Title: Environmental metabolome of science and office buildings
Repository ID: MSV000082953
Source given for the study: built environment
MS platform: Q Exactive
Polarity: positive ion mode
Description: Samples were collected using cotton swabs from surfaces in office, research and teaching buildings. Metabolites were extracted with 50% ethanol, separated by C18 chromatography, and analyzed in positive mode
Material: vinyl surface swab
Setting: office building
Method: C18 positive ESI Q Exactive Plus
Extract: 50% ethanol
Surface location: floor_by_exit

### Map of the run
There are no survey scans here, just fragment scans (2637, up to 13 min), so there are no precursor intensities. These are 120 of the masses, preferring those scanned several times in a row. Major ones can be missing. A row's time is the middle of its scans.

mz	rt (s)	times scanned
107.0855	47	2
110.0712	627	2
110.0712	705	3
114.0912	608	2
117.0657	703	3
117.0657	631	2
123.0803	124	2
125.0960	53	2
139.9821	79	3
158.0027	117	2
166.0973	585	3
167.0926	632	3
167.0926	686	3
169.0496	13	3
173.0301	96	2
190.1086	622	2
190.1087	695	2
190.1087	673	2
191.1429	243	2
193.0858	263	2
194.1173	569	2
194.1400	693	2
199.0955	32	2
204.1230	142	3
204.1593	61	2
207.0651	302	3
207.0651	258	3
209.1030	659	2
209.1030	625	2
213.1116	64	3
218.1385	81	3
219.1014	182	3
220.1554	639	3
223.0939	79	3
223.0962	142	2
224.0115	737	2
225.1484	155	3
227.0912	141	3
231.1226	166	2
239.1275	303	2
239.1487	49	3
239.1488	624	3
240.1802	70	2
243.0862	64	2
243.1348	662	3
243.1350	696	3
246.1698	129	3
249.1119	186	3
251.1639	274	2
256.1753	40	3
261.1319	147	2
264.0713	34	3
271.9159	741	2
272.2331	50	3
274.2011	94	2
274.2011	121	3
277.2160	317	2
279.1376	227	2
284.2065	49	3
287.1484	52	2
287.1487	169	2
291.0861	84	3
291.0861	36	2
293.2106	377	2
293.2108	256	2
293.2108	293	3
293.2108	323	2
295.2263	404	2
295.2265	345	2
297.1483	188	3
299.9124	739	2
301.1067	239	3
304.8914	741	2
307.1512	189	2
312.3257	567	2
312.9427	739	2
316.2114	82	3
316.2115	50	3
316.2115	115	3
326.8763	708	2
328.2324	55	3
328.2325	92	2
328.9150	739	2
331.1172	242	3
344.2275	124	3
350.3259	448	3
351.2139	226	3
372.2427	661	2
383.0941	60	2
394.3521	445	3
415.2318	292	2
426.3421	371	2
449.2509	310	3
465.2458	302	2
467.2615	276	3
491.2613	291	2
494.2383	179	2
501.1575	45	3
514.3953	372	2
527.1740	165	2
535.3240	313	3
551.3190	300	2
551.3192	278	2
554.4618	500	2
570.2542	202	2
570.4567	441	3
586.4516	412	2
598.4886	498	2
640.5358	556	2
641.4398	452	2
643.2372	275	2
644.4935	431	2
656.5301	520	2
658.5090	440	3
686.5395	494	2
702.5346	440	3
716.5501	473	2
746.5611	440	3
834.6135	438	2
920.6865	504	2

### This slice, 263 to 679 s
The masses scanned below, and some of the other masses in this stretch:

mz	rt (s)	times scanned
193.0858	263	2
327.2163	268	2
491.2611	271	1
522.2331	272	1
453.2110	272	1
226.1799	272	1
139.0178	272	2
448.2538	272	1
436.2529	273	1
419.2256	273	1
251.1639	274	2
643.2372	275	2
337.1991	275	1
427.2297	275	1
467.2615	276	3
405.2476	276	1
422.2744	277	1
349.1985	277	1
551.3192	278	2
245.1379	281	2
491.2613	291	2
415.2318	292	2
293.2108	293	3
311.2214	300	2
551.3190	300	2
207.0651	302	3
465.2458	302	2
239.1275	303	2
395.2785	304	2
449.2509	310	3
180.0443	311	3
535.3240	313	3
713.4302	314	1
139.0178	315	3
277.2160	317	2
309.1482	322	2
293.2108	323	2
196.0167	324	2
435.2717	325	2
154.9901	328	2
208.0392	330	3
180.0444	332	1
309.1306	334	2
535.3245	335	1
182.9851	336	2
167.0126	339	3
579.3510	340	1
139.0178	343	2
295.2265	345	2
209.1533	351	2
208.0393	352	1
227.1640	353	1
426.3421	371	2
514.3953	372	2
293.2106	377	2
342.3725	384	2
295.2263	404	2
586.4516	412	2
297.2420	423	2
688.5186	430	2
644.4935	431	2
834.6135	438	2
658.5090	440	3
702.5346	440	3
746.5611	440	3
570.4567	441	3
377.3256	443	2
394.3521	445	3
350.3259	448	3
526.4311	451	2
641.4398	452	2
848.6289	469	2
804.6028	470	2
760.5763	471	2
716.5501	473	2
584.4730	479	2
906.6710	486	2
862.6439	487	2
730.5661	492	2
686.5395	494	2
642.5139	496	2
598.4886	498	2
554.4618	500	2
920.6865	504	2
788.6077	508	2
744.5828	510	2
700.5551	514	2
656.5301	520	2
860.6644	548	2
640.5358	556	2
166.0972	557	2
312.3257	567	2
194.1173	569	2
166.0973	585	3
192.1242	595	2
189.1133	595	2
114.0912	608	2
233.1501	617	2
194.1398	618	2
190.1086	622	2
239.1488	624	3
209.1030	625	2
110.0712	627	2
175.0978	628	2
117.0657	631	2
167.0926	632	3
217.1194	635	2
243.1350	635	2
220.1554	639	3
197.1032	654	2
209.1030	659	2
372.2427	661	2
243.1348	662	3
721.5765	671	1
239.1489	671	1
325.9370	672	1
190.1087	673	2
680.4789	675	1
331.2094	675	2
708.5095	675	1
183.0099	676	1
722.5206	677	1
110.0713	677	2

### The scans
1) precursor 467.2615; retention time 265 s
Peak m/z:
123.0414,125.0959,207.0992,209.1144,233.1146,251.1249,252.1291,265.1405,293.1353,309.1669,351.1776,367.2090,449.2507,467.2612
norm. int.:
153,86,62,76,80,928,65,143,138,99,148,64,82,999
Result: Ion C23H40NaO8+, likely [M+Na]+ of C23H40O8; structure open. This scan alone may not settle the call.
Peaks:
123.0414: C5H8NaO2+
125.0959: C8H13O+
207.0992: C10H16NaO3+
209.1144: C10H18NaO3+
233.1146: C12H18NaO3+
251.1249: C12H20NaO4+
265.1405: C13H22NaO4+
293.1353: C14H22NaO5+ loss of C9H18O3
309.1669: C15H26NaO5+ loss of C8H14O3
351.1776: C17H28NaO6+ loss of C6H12O2
367.2090: C18H32NaO6+ loss of C5H8O2
449.2507: C23H38NaO7+ loss of H2O
467.2612: C23H40NaO8+ precursor

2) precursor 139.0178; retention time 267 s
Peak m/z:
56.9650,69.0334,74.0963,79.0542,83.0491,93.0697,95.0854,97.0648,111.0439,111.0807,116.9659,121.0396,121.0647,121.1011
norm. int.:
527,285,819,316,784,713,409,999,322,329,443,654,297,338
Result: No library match. Formula: undetermined.

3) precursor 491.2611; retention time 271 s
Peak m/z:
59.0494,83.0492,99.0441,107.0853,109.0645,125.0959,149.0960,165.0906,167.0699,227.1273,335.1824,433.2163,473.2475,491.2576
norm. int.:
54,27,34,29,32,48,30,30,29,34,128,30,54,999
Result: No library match. Formula: undetermined. By mass alone: 149.0960 C10H13O+, 125.0959 C8H13O+, 109.0645 C7H9O+, 107.0853 C8H11+, 99.0441 C5H7O2+, 83.0492 C5H7O+, 59.0494 C3H7O+.

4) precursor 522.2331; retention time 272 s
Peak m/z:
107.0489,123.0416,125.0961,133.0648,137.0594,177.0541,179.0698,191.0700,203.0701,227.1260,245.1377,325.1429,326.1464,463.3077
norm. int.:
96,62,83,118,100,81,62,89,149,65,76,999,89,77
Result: Ion C26H36NO10+, likely [M+NH4]+ of C26H32O10; structure open.
Peaks:
107.0489: C7H7O+
125.0961: C8H13O+
133.0648: C9H9O+
137.0594: C8H9O2+
177.0541: C10H9O3+
179.0698: C10H11O3+
191.0700: C11H11O3+
203.0701: C12H11O3+
245.1377: C12H21O5+
325.1429: C20H21O4+ loss of C6H15NO6
Structure candidates for C26H32O10 [M+NH4]+, most likely first:
Myricatomentoside I, COc1c2ccc(c1OC1OC(CO)C(O)C(O)C1O)CCCCC(=O)CCc1ccc(O)c(c1)O2 0.14
COc1cc2ccc1Oc1cc(ccc1O)CCC(OC1OC(CO)C(O)C(O)C1O)CC(=O)CC2 0.06
other 0.80

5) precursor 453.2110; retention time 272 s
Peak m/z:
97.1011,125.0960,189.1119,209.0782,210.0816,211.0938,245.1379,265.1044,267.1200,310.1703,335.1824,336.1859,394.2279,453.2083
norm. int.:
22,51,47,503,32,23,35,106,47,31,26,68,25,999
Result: Ion formula probably C21H34NaO9+.
Peaks:
97.1011: C7H13+
125.0960: C8H13O+
189.1119: C9H17O4+
209.0782: C9H14NaO4+
211.0938: C9H16NaO4+
245.1379: C12H21O5+
265.1044: C12H18NaO5+ loss of C9H16O4
267.1200: C12H20NaO5+ loss of C9H14O4
335.1824: C17H28NaO5+ loss of C4H6O4
453.2083: C21H34NaO9+ precursor

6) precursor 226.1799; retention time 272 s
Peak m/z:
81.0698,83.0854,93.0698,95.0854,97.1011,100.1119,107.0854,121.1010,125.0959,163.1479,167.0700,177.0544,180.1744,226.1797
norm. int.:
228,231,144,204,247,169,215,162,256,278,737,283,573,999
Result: Ion formula probably C13H24NO2+.
Peaks:
81.0698: C6H9+ loss of C7H15NO2
83.0854: C6H11+ loss of C7H13NO2
93.0698: C7H9+ loss of C6H15NO2
95.0854: C7H11+ loss of C6H13NO2
97.1011: C7H13+ loss of C6H11NO2
100.1119: C6H14N+ loss of C7H10O2
107.0854: C8H11+ loss of C5H13NO2
121.1010: C9H13+ loss of C4H11NO2
125.0959: C8H13O+ loss of C5H11NO
163.1479: C12H19+ loss of CH5NO2
180.1744: C12H22N+ loss of CH2O2
226.1797: C13H24NO2+ precursor

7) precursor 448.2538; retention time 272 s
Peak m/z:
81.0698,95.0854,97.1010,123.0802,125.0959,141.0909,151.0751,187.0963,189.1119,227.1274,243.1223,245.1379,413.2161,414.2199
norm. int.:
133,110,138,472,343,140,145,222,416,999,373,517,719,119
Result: Ion formula probably C21H38NO9+.
Peaks:
81.0698: C6H9+
95.0854: C7H11+
97.1010: C7H13+
123.0802: C8H11O+
125.0959: C8H13O+
141.0909: C8H13O2+
151.0751: C9H11O2+
187.0963: C9H15O4+
189.1119: C9H17O4+
227.1274: C12H19O4+
243.1223: C12H19O5+
245.1379: C12H21O5+
413.2161: C21H33O8+ loss of H2O + NH3

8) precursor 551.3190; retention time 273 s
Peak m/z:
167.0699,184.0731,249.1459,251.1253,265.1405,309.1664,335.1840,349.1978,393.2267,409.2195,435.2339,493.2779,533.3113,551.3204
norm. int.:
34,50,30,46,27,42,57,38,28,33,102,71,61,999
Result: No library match. Formula: undetermined.

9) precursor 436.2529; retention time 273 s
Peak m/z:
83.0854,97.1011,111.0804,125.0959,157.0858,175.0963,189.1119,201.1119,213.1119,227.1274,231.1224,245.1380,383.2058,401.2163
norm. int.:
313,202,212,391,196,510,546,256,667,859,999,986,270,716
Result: Ion formula probably C20H38NO9+.
Peaks:
83.0854: C6H11+
97.1011: C7H13+
111.0804: C7H11O+
125.0959: C8H13O+
157.0858: C8H13O3+
175.0963: C8H15O4+
189.1119: C9H17O4+
201.1119: C10H17O4+
213.1119: C11H17O4+
227.1274: C12H19O4+
231.1224: C11H19O5+
245.1380: C12H21O5+ loss of C8H17NO4
383.2058: C20H31O7+ loss of 2 H2O + NH3
401.2163: C20H33O8+ loss of H2O + NH3

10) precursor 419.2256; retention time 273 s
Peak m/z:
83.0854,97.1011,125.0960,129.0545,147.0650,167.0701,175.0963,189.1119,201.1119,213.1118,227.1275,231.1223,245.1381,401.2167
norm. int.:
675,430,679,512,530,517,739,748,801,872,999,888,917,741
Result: Ion formula probably C20H35O9+.
Peaks:
83.0854: C6H11+
97.1011: C7H13+
125.0960: C8H13O+
129.0545: C6H9O3+
147.0650: C6H11O4+
167.0701: C9H11O3+
175.0963: C8H15O4+
189.1119: C9H17O4+
201.1119: C10H17O4+
213.1118: C11H17O4+
227.1275: C12H19O4+ loss of C8H16O5
231.1223: C11H19O5+ loss of C9H16O4
245.1381: C12H21O5+ loss of C8H14O4
401.2167: C20H33O8+ loss of H2O

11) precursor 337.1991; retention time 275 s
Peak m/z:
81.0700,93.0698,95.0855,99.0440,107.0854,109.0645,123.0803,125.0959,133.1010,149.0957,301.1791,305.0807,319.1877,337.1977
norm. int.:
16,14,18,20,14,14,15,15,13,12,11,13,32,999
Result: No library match. Ranked ion formulas (unconfirmed): C17H30NaO5+, score 0.20. Losses from the precursor: H2O to 319.1877, 2 H2O to 301.1791. By mass alone: 149.0957 C10H13O+, 133.1010 C10H13+, 125.0959 C8H13O+, 123.0803 C8H11O+, 109.0645 C7H9O+, 107.0854 C8H11+, 99.0440 C5H7O2+, 95.0855 C7H11+, 93.0698 C7H9+, 81.0700 C6H9+.

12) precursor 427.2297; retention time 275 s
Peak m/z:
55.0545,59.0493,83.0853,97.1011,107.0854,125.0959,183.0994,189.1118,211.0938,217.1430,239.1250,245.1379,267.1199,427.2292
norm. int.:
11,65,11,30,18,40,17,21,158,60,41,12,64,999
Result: Ion formula probably C20H36NaO8+.
Peaks:
55.0545: C4H7+
59.0493: C3H7O+
83.0853: C6H11+
97.1011: C7H13+
107.0854: C8H11+
125.0959: C8H13O+
183.0994: C8H16NaO3+
189.1118: C9H17O4+
211.0938: C9H16NaO4+
217.1430: C11H21O4+
239.1250: C11H20NaO4+ loss of C9H16O4
245.1379: C12H21O5+ loss of C8H15NaO3
267.1199: C12H20NaO5+ loss of C8H16O3
427.2292: C20H36NaO8+ precursor

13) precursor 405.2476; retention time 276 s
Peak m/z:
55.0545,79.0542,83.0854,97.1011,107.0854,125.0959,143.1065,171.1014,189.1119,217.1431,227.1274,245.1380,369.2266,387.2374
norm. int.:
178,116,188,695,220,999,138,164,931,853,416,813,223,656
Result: Ion formula probably C20H37O8+.
Peaks:
55.0545: C4H7+
79.0542: C6H7+
83.0854: C6H11+
97.1011: C7H13+
107.0854: C8H11+
125.0959: C8H13O+
143.1065: C8H15O2+
171.1014: C9H15O3+
189.1119: C9H17O4+
217.1431: C11H21O4+ loss of C9H16O4
227.1274: C12H19O4+ loss of C8H18O4
245.1380: C12H21O5+ loss of C8H16O3
369.2266: C20H33O6+ loss of 2 H2O
387.2374: C20H35O7+ loss of H2O

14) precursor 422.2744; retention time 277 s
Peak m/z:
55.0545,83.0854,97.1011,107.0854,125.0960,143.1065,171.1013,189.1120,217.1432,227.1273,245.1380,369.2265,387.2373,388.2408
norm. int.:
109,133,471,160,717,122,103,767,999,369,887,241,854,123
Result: Ion formula probably C20H40NO8+.
Peaks:
55.0545: C4H7+
83.0854: C6H11+
97.1011: C7H13+
107.0854: C8H11+
125.0960: C8H13O+
143.1065: C8H15O2+
171.1013: C9H15O3+
189.1120: C9H17O4+
217.1432: C11H21O4+
227.1273: C12H19O4+
245.1380: C12H21O5+ loss of C8H19NO3
369.2265: C20H33O6+ loss of 2 H2O + NH3
387.2373: C20H35O7+ loss of H2O + NH3

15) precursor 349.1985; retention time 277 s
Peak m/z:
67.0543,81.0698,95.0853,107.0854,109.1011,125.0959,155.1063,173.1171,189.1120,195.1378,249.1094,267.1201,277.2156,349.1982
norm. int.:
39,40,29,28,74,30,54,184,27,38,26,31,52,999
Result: Ion formula probably C18H30NaO5+.
Peaks:
67.0543: C5H7+
81.0698: C6H9+
95.0853: C7H11+
107.0854: C8H11+
109.1011: C8H13+
125.0959: C8H13O+
155.1063: C9H15O2+ loss of C9H15NaO3
173.1171: C9H17O3+ loss of C9H13NaO2
189.1120: C9H17O4+ loss of C9H13NaO
195.1378: C12H19O2+ loss of C6H11NaO3
249.1094: C12H18NaO4+ loss of C6H12O
267.1201: C12H20NaO5+ loss of C6H10
349.1982: C18H30NaO5+ precursor

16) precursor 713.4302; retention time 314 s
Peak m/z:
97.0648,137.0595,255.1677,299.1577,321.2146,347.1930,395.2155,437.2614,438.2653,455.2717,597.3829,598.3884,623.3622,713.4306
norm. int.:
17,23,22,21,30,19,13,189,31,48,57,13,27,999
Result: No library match. Formula: undetermined. By mass alone: 97.0648 C6H9O+.

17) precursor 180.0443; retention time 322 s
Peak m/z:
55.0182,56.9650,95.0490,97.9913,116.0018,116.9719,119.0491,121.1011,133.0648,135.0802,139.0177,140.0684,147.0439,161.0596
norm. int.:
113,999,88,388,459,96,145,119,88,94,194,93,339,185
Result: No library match. Formula: undetermined. By mass alone: 55.0182 C3H3O+.

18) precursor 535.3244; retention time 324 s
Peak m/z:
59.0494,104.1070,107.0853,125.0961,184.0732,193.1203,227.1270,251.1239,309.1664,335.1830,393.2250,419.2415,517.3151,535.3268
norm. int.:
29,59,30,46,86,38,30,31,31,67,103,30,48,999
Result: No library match. Formula: undetermined. Losses from the precursor: H2O to 517.3151. By mass alone: 125.0961 C8H13O+, 107.0853 C8H11+, 104.1070 C5H14NO+, 59.0494 C3H7O+. Often a marker: 104.1070 (choline); isomers are possible.

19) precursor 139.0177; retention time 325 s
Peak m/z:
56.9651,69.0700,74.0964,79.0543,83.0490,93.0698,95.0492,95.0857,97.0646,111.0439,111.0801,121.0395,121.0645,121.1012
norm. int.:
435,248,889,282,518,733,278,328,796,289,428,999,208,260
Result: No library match. Formula: undetermined.

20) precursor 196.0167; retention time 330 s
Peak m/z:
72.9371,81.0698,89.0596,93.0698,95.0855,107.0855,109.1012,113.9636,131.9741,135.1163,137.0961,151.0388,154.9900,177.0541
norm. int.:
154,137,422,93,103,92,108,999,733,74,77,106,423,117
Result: Probably not a sample metabolite as such: iron adduct ion, FeC6H10N3O+.

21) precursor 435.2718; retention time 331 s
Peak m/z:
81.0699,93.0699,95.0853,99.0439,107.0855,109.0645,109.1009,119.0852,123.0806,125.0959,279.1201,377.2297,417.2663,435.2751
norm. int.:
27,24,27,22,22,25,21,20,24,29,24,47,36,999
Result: Ion formula probably C25H39O6+. This scan alone may not settle the call.
Peaks:
81.0699: C6H9+
93.0699: C7H9+
95.0853: C7H11+
99.0439: C5H7O2+
107.0855: C8H11+
109.0645: C7H9O+
109.1009: C8H13+
119.0852: C9H11+
123.0806: C8H11O+
125.0959: C8H13O+
435.2751: C25H39O6+ precursor

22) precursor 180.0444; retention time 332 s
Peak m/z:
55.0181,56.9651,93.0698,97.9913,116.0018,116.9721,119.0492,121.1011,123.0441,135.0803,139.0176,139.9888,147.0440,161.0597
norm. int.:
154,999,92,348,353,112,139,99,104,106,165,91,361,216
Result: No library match. Formula: undetermined. By mass alone: 55.0181 C3H3O+.

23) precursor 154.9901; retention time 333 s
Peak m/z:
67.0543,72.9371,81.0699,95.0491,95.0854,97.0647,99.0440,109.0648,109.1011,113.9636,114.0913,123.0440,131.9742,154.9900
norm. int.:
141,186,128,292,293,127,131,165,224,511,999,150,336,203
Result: Probably not a sample metabolite as such: iron adduct ion, FeC4H7N2O+. This scan alone may not settle the call.

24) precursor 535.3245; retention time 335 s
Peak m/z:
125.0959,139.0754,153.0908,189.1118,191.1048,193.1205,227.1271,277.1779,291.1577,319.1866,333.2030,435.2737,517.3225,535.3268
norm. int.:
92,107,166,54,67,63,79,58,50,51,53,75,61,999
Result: Ion formula probably C28H48NaO8+. This scan alone may not settle the call.
Peaks:
125.0959: C8H13O+
139.0754: C8H11O2+
153.0908: C9H13O2+
189.1118: C9H17O4+
191.1048: C10H16NaO2+
193.1205: C10H18NaO2+
227.1271: C12H19O4+
277.1779: C15H26NaO3+
319.1866: C17H28NaO4+
333.2030: C18H30NaO4+
435.2737: C25H39O6+
535.3268: C28H48NaO8+ precursor

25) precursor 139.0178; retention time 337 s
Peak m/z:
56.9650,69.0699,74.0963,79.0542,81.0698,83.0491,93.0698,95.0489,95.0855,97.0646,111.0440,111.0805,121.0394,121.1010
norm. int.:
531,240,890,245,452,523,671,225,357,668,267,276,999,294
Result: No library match. Formula: undetermined.

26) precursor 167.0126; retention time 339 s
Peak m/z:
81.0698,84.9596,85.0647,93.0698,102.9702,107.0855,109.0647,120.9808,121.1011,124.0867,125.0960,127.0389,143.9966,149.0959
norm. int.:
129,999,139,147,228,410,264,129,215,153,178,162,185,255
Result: Probably not a sample metabolite as such: calcium adduct ion, CaC5H7N2O2+.

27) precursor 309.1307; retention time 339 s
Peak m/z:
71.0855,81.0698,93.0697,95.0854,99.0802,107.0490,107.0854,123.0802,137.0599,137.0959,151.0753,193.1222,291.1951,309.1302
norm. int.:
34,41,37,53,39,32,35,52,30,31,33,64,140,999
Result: Ion formula probably C14H22NaO6+.
Peaks:
71.0855: C5H11+
81.0698: C6H9+
93.0697: C7H9+
95.0854: C7H11+
99.0802: C6H11O+
107.0490: C7H7O+
107.0854: C8H11+
123.0802: C8H11O+ loss of C6H11NaO5
137.0599: C8H9O2+ loss of C6H13NaO4
137.0959: C9H13O+ loss of C5H9NaO5
151.0753: C9H11O2+ loss of C5H11NaO4
193.1222: C12H17O2+ loss of C2H5NaO4
309.1302: C14H22NaO6+ precursor

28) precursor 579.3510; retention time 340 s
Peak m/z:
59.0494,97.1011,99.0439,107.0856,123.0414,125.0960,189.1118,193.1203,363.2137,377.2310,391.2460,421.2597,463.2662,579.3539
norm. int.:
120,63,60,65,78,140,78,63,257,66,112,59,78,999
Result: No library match. Ranked ion formulas (unconfirmed): C30H52NaO9+, score 0.31. By mass alone: 125.0960 C8H13O+, 107.0856 C8H11+, 99.0439 C5H7O2+, 97.1011 C7H13+, 59.0494 C3H7O+.

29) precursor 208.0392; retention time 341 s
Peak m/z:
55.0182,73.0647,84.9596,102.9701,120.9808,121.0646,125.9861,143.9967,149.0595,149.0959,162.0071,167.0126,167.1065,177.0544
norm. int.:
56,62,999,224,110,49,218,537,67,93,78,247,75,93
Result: Probably not a sample metabolite as such: calcium adduct ion, CaC7H10N3O2+.

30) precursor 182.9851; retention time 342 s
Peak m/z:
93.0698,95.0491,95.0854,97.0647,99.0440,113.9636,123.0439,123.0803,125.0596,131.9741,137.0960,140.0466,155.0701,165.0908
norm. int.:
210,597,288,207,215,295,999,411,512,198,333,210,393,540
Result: Probably not a sample metabolite as such: iron adduct ion, FeC5H7N2O2+. This scan alone may not settle the call.

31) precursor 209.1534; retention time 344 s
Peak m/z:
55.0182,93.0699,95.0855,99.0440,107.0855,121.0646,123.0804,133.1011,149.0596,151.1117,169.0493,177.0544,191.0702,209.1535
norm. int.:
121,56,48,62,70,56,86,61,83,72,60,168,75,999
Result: Composition C13H21O2+; not identified further.
Peaks:
55.0182: C3H3O+ loss of C10H18O
93.0699: C7H9+ loss of C6H12O2
95.0855: C7H11+ loss of C6H10O2
99.0440: C5H7O2+ loss of C8H14
107.0855: C8H11+ loss of C5H10O2
121.0646: C8H9O+ loss of C5H12O
123.0804: C8H11O+ loss of C5H10O
133.1011: C10H13+ loss of C3H8O2
151.1117: C10H15O+ loss of C3H6O
209.1535: C13H21O2+ precursor

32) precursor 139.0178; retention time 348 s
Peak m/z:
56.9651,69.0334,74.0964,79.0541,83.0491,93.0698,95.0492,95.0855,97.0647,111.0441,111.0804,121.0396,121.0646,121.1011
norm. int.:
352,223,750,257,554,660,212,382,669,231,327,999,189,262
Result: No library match. Formula: undetermined.

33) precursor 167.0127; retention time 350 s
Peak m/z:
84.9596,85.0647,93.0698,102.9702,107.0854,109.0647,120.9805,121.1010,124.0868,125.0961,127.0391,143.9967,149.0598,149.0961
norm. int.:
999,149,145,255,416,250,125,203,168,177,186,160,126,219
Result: Probably not a sample metabolite as such: calcium adduct ion, CaC5H7N2O2+.

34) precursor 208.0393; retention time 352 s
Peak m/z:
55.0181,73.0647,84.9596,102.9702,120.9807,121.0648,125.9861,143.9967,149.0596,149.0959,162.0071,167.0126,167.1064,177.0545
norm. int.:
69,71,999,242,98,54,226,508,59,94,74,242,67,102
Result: Probably not a sample metabolite as such: calcium adduct ion, CaC7H10N3O2+. This scan alone may not settle the call.

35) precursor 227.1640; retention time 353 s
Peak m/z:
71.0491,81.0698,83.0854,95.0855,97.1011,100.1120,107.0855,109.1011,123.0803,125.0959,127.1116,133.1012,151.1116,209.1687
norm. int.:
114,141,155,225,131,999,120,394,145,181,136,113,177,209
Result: Ion C13H23O3+, likely [M+H]+ of C13H22O3; structure open.
Peaks:
71.0491: C4H7O+ loss of C9H16O2
81.0698: C6H9+ loss of C7H14O3
83.0854: C6H11+ loss of C7H12O3
95.0855: C7H11+ loss of C6H12O3
97.1011: C7H13+ loss of C6H10O3
107.0855: C8H11+ loss of C5H12O3
109.1011: C8H13+ loss of C5H10O3
123.0803: C8H11O+ loss of C5H12O2
125.0959: C8H13O+ loss of C5H10O2
127.1116: C8H15O+ loss of C5H8O2
133.1012: C10H13+
151.1116: C10H15O+ loss of C3H8O2

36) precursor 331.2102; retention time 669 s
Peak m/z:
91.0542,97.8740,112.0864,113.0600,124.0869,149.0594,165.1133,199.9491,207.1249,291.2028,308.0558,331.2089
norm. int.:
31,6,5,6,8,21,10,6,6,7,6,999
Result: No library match. Formula: undetermined. By mass alone: 165.1133 C8H13N4+, 124.0869 C6H10N3+, 113.0600 C6H9O2+, 112.0864 C5H10N3+, 91.0542 C7H7+. Often a marker: 91.0542 (benzyl or tropylium); isomers are possible.

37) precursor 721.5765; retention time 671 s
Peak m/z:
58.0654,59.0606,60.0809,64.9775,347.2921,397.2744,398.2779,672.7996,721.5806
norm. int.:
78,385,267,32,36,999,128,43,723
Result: Ion C42H82NaO5S+, likely [M+Na]+ of C42H82O5S; structure open. This ion alone may not settle the call.
Peaks:
397.2744: C21H42NaO3S+
721.5806: C42H82NaO5S+ precursor

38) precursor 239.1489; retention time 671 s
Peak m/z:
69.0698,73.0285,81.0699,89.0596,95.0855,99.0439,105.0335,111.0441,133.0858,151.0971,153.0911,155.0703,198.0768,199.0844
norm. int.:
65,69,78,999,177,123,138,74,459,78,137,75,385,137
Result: Ion formula probably C10H23O6+.
Peaks:
69.0698: C5H9+
73.0285: C3H5O2+
81.0699: C6H9+
89.0596: C4H9O2+ loss of C6H14O4
95.0855: C7H11+
99.0439: C5H7O2+
105.0335: C7H5O+
111.0441: C6H7O2+
133.0858: C6H13O3+ loss of C4H10O3
151.0971: C6H15O4+ loss of C4H8O2
153.0911: C9H13O2+
155.0703: C8H11O3+
Structure candidates for C10H22O6 [M+H]+, most likely first:
pentaethylene glycol, OCCOCCOCCOCCOCCO 0.43
other 0.57

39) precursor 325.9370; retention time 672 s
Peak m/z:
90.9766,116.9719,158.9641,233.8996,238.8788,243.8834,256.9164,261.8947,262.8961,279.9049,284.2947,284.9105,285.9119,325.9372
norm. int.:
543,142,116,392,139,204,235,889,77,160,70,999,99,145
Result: Reads as inorganic or metal-containing ion.

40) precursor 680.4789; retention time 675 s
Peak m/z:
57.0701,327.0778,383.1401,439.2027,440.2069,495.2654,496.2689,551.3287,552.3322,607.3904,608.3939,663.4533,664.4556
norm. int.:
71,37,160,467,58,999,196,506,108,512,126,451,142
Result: Likely Tris(2,4-di-tert-butylphenyl)phosphate, CC(C)(C)c1ccc(OP(=O)(Oc2ccc(C(C)(C)C)cc2C(C)(C)C)Oc2ccc(C(C)(C)C)cc2C(C)(C)C)c(C(C)(C)C)c1 (C42H63O4P, [M+NH4]+). Likely class: Organic phosphoric acids and derivatives.
Peaks:
57.0701: C4H9+ (*C(C)(C)C)
383.1401: C22H24O4P+
439.2027: C26H32O4P+
495.2654: C30H40O4P+ loss of C12H27N
551.3287: C34H48O4P+ loss of C8H19N
607.3904: C38H56O4P+ loss of C4H11N
663.4533: C42H64O4P+ loss of NH3
Structure candidates for C42H63O4P [M+NH4]+, most likely first:
Tris(2,4-di-tert-butylphenyl)phosphate, CC(C)(C)c1ccc(OP(=O)(Oc2ccc(C(C)(C)C)cc2C(C)(C)C)Oc2ccc(C(C)(C)C)cc2C(C)(C)C)c(C(C)(C)C)c1 0.86
other 0.14

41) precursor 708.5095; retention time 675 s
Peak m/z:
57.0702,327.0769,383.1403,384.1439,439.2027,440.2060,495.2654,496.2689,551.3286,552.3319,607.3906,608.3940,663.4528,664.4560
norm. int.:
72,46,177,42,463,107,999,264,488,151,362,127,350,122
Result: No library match. Formula: undetermined. Losses from the precursor: C2H7N to 663.4528. By mass alone: 57.0702 C4H9+.

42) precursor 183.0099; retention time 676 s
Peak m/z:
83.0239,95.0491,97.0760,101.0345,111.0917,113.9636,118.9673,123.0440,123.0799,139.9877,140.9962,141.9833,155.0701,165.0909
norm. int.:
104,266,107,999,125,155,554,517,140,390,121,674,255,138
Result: Reads as inorganic or metal-containing ion. This scan alone may not settle the call.

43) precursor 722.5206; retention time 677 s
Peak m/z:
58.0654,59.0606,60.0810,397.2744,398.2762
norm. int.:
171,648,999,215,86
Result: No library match. Formula: undetermined. By mass alone: 60.0810 C3H10N+, 59.0606 C2H7N2+, 58.0654 C3H8N+.

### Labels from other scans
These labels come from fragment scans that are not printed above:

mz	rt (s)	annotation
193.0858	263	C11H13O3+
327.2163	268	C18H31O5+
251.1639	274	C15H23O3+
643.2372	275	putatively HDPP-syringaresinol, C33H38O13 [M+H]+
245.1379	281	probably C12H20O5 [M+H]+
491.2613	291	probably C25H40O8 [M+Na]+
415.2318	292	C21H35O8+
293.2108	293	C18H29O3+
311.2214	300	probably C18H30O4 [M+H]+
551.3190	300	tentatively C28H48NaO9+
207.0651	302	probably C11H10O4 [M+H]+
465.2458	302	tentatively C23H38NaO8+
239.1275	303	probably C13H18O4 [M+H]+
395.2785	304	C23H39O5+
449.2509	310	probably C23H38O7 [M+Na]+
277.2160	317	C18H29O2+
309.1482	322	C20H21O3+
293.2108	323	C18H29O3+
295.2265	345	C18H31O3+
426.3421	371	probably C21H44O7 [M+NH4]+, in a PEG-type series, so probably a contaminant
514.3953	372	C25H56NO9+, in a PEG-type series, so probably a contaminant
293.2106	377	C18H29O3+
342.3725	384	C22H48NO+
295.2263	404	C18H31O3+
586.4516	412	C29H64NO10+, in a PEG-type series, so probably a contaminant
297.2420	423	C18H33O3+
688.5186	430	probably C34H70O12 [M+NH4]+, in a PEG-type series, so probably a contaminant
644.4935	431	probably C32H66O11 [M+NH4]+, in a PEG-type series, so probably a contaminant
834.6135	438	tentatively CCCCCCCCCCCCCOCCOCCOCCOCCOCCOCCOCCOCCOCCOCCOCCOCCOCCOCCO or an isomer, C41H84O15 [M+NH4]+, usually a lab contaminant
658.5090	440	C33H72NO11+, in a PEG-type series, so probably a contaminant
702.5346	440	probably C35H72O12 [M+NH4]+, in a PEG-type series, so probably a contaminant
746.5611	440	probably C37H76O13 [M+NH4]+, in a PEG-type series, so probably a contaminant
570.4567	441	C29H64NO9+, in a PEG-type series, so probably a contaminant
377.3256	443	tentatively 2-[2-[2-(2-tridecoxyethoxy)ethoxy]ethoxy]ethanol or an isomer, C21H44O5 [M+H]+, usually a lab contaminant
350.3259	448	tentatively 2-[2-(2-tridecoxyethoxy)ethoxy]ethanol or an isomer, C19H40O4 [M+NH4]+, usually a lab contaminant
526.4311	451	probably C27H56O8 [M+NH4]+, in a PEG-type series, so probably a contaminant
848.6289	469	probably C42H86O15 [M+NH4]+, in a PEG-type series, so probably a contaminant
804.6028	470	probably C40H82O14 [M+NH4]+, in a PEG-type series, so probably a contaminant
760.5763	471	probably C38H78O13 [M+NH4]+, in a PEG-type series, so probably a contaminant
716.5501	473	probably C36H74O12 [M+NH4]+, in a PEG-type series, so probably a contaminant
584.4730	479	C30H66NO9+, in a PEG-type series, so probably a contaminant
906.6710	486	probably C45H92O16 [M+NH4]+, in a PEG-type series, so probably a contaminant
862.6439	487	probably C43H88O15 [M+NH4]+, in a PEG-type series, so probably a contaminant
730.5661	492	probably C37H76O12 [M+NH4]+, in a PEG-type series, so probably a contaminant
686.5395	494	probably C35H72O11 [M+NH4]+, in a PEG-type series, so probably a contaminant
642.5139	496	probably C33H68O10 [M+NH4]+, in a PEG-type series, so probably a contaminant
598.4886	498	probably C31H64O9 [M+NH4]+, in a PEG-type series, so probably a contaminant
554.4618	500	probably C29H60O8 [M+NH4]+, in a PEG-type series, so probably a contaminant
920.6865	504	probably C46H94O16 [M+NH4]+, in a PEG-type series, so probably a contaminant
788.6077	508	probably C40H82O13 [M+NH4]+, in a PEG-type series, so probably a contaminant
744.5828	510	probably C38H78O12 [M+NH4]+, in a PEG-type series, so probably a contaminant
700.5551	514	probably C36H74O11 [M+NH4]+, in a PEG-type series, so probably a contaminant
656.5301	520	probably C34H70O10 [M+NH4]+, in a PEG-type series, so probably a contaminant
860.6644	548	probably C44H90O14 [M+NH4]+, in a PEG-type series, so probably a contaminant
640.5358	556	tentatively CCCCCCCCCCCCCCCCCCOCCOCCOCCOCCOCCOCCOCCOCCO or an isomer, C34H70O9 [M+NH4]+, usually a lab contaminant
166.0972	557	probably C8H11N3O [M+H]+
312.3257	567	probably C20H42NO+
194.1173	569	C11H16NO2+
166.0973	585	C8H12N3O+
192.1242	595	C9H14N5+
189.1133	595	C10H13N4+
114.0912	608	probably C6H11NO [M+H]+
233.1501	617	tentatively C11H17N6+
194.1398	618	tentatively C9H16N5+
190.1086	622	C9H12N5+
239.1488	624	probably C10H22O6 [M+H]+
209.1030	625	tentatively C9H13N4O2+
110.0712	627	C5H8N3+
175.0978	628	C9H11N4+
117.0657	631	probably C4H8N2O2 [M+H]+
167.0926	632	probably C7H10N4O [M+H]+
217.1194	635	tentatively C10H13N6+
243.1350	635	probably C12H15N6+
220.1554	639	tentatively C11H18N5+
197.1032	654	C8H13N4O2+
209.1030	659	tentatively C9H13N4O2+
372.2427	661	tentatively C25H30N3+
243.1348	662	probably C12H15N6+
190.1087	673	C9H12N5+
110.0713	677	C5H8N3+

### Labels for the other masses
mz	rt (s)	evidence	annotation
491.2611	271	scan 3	unassigned
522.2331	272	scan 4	probably C26H32O10 [M+NH4]+
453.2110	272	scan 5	tentatively C21H34NaO9+
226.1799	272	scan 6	tentatively C13H24NO2+
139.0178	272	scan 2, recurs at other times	unassigned (perhaps background, or a peak's tail)
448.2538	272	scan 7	tentatively C21H38NO9+
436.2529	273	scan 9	tentatively C20H38NO9+
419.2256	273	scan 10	tentatively C20H35O9+
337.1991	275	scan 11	unassigned
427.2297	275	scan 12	tentatively C20H36NaO8+
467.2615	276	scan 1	probably C23H40O8 [M+Na]+
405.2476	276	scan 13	tentatively C20H37O8+
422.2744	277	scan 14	tentatively C20H40NO8+
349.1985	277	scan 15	tentatively C18H30NaO5+
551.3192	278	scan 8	unassigned
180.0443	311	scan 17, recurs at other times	unassigned (perhaps background, or a peak's tail)
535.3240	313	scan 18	unassigned
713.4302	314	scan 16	unassigned
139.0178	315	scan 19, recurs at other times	unassigned (perhaps background, or a peak's tail)
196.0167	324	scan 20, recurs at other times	probably an iron adduct ion (perhaps background, or a peak's tail)
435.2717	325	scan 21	tentatively C25H39O6+
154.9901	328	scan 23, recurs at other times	probably an iron adduct ion (perhaps background, or a peak's tail)
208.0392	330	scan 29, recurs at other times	probably a calcium adduct ion (perhaps background, or a peak's tail)
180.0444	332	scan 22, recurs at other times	unassigned (perhaps background, or a peak's tail)
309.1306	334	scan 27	tentatively C14H22NaO6+
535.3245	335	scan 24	tentatively C28H48NaO8+
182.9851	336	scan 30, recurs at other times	probably an iron adduct ion (perhaps background, or a peak's tail)
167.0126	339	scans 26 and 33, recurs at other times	probably a calcium adduct ion (perhaps background, or a peak's tail)
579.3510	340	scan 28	unassigned
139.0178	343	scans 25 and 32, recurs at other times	unassigned (perhaps background, or a peak's tail)
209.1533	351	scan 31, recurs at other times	C13H21O2+ (perhaps background, or a peak's tail)
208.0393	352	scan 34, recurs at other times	probably a calcium adduct ion (perhaps background, or a peak's tail)
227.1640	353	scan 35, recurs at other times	probably C13H22O3 [M+H]+ (perhaps background, or a peak's tail)
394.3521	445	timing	probably [M+NH4]+ of the molecule that gives 377.3256 (C21H44O5), usually a lab contaminant
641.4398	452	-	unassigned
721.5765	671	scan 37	probably C42H82O5S [M+Na]+
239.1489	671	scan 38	tentatively C10H23O6+
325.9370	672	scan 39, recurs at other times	probably an inorganic or metal-containing ion (perhaps background, or a peak's tail)
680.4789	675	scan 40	likely Tris(2,4-di-tert-butylphenyl)phosphate, C42H63O4P [M+NH4]+, usually a lab contaminant
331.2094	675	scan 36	unassigned
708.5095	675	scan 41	unassigned
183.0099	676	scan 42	probably an inorganic or metal-containing ion
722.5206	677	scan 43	unassigned

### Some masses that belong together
- At 443 s, 2 masses probably come from one molecule, tentatively 2-[2-[2-(2-tridecoxyethoxy)ethoxy]ethoxy]ethanol or an isomer (C21H44O5), usually a lab contaminant: 377.3256 [M+H]+ and 394.3521 [M+NH4]+.